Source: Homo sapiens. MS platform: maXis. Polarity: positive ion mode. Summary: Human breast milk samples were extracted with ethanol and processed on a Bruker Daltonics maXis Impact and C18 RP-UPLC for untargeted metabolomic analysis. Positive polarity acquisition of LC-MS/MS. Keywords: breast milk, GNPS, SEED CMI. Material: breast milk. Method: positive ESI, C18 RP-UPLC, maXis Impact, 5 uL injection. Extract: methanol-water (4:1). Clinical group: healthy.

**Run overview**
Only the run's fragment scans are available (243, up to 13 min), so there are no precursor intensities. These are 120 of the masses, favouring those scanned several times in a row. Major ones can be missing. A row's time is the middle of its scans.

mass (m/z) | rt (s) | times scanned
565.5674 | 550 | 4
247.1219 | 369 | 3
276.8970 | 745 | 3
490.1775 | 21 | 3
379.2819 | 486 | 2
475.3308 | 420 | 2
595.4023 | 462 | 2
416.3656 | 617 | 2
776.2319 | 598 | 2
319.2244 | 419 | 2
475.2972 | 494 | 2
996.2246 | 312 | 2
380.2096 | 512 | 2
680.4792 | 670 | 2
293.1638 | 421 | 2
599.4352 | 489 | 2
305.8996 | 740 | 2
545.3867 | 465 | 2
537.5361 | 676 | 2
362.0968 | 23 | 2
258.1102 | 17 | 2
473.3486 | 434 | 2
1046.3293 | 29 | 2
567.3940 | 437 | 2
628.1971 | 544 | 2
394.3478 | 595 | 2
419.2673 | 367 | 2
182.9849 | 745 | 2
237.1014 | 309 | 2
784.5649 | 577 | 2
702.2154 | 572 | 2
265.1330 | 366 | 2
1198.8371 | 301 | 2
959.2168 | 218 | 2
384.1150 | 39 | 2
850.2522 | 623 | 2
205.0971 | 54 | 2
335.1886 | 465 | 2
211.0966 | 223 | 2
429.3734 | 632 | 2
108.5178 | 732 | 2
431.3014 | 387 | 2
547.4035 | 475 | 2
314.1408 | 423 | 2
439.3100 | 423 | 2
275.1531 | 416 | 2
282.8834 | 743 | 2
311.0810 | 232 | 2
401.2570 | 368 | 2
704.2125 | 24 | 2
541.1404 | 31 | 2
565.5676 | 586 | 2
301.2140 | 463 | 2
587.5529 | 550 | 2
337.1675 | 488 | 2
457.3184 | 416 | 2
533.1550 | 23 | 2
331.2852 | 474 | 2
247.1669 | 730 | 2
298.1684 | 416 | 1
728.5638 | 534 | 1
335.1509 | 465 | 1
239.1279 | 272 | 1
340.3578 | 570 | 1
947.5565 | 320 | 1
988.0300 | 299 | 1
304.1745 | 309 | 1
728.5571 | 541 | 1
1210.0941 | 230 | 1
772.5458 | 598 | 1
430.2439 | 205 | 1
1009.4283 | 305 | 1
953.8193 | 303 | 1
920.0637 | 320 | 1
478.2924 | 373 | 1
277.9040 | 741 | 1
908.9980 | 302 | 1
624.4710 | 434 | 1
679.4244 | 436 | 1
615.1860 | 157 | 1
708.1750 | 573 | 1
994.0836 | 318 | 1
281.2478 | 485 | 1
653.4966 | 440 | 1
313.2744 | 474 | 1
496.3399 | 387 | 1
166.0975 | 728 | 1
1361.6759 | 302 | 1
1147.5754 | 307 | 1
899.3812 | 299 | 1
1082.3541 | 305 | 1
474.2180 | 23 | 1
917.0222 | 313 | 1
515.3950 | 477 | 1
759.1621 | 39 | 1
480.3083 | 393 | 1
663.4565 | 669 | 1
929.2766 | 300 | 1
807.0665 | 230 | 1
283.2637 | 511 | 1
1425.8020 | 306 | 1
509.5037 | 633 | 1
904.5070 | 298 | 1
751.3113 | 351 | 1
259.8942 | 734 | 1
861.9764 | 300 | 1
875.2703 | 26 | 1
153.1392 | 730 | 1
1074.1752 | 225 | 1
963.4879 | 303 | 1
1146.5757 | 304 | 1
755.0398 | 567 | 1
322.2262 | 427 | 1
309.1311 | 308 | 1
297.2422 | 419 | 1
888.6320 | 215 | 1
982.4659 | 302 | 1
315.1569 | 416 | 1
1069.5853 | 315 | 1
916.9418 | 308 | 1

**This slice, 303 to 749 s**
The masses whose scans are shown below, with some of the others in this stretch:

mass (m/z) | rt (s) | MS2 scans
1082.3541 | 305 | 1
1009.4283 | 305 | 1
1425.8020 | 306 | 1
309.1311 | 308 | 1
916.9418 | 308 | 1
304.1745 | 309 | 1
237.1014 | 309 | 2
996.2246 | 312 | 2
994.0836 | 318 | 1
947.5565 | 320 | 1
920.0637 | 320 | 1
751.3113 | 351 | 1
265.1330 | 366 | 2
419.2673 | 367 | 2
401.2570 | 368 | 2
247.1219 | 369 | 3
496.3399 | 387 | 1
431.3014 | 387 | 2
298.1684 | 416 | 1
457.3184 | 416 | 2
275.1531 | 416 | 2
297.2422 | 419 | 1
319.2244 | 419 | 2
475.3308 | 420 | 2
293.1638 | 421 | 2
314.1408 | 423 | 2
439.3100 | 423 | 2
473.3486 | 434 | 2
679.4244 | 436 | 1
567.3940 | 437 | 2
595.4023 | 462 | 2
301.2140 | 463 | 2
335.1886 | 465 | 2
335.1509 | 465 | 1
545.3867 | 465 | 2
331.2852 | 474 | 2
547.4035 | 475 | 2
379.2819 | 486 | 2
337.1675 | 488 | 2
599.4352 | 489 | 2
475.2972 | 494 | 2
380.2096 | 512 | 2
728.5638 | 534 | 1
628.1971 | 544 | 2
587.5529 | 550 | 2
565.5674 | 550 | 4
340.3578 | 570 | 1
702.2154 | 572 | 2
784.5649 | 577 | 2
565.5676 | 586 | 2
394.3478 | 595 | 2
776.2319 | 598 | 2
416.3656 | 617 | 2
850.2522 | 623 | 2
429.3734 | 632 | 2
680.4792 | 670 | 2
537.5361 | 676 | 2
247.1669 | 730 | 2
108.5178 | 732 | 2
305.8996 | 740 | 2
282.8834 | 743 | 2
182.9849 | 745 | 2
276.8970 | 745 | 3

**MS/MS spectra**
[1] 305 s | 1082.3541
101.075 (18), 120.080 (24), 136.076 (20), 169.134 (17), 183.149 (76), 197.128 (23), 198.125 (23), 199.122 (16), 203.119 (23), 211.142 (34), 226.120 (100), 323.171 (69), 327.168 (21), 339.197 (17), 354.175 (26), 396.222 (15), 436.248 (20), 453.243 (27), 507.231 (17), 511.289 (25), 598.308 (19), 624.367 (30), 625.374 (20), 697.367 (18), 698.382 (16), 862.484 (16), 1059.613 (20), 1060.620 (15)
By mass alone: 136.076 C8H10NO+, 120.080 C8H10N+. No formula scored well. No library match.

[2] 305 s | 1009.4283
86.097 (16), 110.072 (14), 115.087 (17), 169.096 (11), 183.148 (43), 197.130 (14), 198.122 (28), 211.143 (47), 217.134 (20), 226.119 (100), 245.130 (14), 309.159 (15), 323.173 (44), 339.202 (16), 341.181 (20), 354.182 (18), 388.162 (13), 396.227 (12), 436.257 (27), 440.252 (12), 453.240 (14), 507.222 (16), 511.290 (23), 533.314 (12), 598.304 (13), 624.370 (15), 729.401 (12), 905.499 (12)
By mass alone: 115.087 C5H11N2O+, 86.097 C5H12N+. No formula scored well. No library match.

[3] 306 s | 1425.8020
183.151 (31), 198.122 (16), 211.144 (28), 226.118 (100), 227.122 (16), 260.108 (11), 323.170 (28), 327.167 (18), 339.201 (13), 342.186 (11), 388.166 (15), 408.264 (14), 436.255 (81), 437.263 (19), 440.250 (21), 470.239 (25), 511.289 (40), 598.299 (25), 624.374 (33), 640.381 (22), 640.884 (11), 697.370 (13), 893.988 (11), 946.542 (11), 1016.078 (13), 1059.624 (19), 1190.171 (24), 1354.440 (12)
No formula scored well. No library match.

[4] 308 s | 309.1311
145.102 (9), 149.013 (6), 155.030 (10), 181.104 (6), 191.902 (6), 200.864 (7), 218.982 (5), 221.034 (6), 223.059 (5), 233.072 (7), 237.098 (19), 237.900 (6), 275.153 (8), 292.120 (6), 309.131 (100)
Tentative composition C14H22NaO6+. This ion alone may not settle the call.

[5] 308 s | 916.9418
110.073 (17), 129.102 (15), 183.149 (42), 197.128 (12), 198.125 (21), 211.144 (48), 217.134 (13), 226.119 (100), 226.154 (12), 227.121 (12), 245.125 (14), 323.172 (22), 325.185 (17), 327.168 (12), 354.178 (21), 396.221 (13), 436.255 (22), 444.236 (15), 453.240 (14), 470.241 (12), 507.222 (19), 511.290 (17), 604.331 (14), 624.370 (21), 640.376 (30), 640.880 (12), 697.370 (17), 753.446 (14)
By mass alone: 129.102 C6H13N2O+. No formula scored well. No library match.

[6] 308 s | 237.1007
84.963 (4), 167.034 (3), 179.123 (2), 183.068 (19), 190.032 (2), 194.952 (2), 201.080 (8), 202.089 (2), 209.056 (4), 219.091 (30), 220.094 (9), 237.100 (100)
Losses from the precursor: H2O to 219.091, 2 H2O to 201.080. Candidate ion formulas, none certain: C7H17N4O3S+ 0.21. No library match.

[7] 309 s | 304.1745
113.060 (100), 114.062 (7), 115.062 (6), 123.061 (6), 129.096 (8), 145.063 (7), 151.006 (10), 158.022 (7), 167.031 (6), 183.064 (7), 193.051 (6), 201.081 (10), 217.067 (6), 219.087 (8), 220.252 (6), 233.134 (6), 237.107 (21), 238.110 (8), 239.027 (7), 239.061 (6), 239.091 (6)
Ion C14H26NO6+, likely [M+NH4]+ of C14H22O6; structure open. This scan alone may not settle the call. Estimated probability 0.81.
Ranked candidates for C14H22O6 [M+NH4]+:
- C=C(C)C(=O)OCCOCCOCCOC(=O)C(=C)C, p=0.45
- none of these, p=0.55

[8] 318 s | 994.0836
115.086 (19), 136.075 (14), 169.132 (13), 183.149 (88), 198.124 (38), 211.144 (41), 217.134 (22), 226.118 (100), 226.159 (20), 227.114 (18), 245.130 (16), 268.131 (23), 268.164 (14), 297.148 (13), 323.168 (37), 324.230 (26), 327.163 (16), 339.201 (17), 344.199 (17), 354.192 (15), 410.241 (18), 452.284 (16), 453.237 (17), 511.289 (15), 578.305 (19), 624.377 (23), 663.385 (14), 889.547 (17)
By mass alone: 115.086 C5H11N2O+. No formula scored well. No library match.

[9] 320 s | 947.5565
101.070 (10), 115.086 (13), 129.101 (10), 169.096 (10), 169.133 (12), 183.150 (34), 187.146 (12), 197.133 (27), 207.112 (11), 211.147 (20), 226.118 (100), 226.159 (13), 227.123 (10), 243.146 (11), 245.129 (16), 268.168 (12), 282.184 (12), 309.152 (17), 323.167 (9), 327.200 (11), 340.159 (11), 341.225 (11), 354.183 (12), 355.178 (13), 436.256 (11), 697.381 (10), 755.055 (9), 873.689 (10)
By mass alone: 115.086 C5H11N2O+, 101.070 C4H9N2O+. No formula scored well. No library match.

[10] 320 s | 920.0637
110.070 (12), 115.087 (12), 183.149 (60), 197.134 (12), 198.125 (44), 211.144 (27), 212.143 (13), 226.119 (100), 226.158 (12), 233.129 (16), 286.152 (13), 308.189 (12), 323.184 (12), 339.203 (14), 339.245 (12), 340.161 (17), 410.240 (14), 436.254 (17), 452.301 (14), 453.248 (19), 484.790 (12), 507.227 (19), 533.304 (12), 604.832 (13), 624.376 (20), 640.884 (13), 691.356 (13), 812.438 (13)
By mass alone: 115.087 C5H11N2O+. No formula scored well. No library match.

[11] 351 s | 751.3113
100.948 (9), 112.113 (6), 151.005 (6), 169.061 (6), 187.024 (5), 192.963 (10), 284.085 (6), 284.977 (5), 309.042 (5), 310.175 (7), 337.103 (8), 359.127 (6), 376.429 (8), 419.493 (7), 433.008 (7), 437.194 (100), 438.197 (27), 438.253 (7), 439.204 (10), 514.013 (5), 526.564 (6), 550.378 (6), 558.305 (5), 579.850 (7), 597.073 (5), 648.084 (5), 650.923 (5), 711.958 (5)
By mass alone: 169.061 C7H9N2O3+, 112.113 C7H14N+. Candidate ion formulas, none certain: C39H52N4O5PS2+ 0.11. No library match.

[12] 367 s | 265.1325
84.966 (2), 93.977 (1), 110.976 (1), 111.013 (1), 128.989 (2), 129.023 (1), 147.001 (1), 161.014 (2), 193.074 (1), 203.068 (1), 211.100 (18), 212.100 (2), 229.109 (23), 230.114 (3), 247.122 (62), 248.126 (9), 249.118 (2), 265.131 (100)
Losses from the precursor: H2O to 247.122, 3 H2O to 211.100. Candidate ion formulas, none certain: C10H22N2O4P+ 0.36. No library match.

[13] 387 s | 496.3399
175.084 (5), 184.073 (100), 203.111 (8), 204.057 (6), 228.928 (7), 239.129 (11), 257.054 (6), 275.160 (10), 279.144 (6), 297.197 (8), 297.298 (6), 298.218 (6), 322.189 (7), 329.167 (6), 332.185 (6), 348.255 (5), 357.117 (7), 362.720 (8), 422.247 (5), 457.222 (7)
Assigned product ions: 348.255 C21H34NO3+, 332.185 C12H31NO7P+, 239.129 C13H19O4+, 184.073 C5H15NO4P+. Tentative composition C24H51NO7P+. Estimated probability 0.78.

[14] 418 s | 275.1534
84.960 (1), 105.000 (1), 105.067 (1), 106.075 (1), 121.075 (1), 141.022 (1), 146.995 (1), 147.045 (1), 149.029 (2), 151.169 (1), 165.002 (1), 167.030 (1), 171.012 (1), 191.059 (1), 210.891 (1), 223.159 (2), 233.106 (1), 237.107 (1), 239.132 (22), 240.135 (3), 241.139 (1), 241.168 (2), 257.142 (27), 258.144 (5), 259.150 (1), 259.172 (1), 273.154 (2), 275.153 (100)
Losses from the precursor: H2O to 257.142, 2 H2O to 239.132. No formula scored well. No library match.

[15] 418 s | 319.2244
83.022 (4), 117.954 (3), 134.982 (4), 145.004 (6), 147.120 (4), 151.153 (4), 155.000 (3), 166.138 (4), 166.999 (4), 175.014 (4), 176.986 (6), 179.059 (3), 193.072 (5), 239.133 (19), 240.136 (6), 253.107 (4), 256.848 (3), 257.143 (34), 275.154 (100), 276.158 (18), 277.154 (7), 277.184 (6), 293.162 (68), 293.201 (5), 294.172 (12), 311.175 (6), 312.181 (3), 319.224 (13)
Composition C18H32NaO3+; not identified further. This ion alone may not settle the call. Some main peaks are unassigned, so the spectrum may be mixed.

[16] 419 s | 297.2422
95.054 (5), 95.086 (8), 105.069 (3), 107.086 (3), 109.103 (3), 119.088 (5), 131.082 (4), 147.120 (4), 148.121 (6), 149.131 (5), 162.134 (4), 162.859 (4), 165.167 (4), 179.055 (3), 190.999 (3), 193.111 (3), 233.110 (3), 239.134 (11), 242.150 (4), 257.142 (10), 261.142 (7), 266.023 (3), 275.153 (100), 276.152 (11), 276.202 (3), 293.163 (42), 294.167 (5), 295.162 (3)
Composition C18H33O3+; not identified further. This scan alone may not settle the call. Some main peaks are unassigned, so the spectrum may be mixed.

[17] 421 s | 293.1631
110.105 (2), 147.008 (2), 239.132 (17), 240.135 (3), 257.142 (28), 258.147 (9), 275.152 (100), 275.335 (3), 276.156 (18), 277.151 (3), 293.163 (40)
Losses from the precursor: H2O to 275.152, 2 H2O to 257.142, 3 H2O to 239.132. No formula scored well. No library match.

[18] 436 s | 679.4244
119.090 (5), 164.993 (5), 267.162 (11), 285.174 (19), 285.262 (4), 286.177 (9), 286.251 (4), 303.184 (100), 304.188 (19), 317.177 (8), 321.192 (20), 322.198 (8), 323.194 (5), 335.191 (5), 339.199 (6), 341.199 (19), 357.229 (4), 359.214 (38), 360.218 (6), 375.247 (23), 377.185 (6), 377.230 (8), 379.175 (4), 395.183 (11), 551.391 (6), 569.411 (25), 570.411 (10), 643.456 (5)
Tentative composition C34H63O13+. This ion alone may not settle the call. Some main peaks are unassigned, so the spectrum may be mixed.

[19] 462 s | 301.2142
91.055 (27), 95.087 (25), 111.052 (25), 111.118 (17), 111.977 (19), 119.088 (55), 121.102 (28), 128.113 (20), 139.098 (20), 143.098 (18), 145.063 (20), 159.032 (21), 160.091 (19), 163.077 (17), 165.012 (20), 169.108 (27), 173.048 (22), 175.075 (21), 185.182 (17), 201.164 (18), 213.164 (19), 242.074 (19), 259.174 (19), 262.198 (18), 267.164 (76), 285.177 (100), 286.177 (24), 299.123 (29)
Tentative composition C20H29O2+. This scan alone may not settle the call. Some main peaks are unassigned, so the spectrum may be mixed.

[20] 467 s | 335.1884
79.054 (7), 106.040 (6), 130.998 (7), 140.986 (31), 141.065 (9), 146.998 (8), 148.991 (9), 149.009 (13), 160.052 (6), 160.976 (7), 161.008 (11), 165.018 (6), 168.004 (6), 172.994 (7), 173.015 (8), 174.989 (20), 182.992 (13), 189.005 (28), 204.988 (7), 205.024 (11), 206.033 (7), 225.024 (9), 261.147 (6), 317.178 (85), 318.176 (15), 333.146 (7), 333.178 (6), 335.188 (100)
Losses from the precursor: H2O to 317.178. By mass alone: 106.040 C5H4N3+, 79.054 C6H7+. No formula scored well. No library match.

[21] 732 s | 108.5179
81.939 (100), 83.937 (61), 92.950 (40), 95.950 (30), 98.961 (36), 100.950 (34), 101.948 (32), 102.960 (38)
Likely inorganic or metal-containing ion. Estimated probability 0.80.

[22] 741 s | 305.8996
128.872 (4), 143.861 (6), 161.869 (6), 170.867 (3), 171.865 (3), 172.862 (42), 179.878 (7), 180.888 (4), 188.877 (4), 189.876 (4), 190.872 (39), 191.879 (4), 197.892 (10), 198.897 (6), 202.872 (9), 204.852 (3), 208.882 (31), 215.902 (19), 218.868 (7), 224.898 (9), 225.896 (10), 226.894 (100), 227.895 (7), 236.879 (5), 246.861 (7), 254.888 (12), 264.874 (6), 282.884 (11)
Likely inorganic or metal-containing ion. Estimated probability 0.80.

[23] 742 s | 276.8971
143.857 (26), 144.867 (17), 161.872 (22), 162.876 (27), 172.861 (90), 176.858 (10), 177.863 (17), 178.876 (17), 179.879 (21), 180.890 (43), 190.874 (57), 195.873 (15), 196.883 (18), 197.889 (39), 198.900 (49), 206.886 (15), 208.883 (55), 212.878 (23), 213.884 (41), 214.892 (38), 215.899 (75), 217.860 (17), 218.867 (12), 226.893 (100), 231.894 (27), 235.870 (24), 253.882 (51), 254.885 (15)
Likely inorganic or metal-containing ion. Estimated probability 0.80.

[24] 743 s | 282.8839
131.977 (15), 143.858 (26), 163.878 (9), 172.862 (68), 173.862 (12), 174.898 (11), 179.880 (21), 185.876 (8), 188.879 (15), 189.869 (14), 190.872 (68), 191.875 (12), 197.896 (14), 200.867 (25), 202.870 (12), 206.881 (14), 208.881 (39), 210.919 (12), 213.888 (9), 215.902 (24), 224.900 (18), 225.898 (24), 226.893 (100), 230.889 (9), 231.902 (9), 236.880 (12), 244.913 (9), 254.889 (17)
Likely inorganic or metal-containing ion. Estimated probability 0.80.

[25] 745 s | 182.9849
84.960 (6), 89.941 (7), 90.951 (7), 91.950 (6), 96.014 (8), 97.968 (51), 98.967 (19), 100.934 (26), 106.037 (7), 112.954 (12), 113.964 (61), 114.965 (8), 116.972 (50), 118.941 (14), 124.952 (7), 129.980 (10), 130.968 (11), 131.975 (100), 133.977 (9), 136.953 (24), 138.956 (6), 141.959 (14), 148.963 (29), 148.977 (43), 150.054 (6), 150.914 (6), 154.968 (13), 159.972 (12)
Likely inorganic or metal-containing ion. Estimated probability 0.80.

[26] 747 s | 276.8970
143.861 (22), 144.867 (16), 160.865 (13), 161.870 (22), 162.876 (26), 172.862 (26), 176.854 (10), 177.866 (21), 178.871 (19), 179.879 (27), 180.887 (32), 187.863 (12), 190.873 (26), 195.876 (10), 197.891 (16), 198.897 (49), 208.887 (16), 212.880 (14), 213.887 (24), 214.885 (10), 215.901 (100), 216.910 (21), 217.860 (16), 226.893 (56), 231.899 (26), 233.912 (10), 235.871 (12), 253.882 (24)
Likely inorganic or metal-containing ion. Estimated probability 0.80.

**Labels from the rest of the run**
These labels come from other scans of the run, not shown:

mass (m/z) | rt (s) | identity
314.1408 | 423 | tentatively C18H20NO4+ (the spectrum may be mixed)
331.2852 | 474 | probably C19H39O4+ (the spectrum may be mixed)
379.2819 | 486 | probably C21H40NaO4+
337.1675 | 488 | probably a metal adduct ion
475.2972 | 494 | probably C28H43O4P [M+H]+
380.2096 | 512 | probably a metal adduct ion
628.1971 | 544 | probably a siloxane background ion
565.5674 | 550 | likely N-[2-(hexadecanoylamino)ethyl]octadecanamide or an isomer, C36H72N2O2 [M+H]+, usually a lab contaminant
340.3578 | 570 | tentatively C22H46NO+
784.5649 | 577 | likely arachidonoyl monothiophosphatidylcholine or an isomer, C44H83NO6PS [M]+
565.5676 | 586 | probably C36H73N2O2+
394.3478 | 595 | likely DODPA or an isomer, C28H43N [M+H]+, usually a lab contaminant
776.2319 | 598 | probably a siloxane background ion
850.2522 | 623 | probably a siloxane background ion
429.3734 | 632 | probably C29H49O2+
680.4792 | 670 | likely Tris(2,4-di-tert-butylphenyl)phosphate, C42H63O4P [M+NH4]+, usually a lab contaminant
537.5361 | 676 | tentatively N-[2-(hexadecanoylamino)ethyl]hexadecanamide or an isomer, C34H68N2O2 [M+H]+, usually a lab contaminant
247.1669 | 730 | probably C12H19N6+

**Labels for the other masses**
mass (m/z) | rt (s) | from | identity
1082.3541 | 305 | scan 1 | unlabelled
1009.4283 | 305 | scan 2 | unlabelled
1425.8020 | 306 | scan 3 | unlabelled
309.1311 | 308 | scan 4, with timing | probably [M+Na]+ of the molecule that gives 304.1745 (C14H22O6)
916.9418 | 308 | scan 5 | unlabelled
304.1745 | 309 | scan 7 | probably C14H22O6 [M+NH4]+
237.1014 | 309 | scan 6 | unlabelled
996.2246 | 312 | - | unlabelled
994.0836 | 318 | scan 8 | unlabelled
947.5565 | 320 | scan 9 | unlabelled
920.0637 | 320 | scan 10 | unlabelled
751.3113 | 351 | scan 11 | unlabelled
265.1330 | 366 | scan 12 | unlabelled
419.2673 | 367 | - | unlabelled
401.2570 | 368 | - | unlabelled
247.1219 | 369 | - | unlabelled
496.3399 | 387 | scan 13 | tentatively C24H51NO7P+
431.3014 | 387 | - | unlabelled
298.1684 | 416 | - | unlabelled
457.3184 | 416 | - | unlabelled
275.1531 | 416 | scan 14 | unlabelled
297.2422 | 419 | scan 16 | probably C18H33O3+ (the spectrum may be mixed)
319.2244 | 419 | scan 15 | probably C18H32NaO3+ (the spectrum may be mixed)
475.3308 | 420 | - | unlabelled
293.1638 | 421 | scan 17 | unlabelled
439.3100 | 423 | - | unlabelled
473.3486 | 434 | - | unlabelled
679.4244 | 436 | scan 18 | tentatively C34H63O13+ (the spectrum may be mixed)
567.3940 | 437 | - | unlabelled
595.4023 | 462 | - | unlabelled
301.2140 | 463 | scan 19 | tentatively C20H29O2+ (the spectrum may be mixed)
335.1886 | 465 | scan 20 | unlabelled
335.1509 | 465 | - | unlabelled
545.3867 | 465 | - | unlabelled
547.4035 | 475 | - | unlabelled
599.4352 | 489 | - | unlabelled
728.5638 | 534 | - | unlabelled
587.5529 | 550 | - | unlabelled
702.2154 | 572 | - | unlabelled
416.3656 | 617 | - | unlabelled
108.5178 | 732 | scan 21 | probably an inorganic or metal-containing ion
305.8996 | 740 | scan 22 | probably an inorganic or metal-containing ion
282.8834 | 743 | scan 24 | probably an inorganic or metal-containing ion
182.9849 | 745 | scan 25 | probably an inorganic or metal-containing ion
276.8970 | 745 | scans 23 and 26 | probably an inorganic or metal-containing ion

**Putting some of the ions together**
- At 309 s, 2 masses probably come from one molecule, C14H22O6: 304.1745 [M+NH4]+ and 309.1311 [M+Na]+.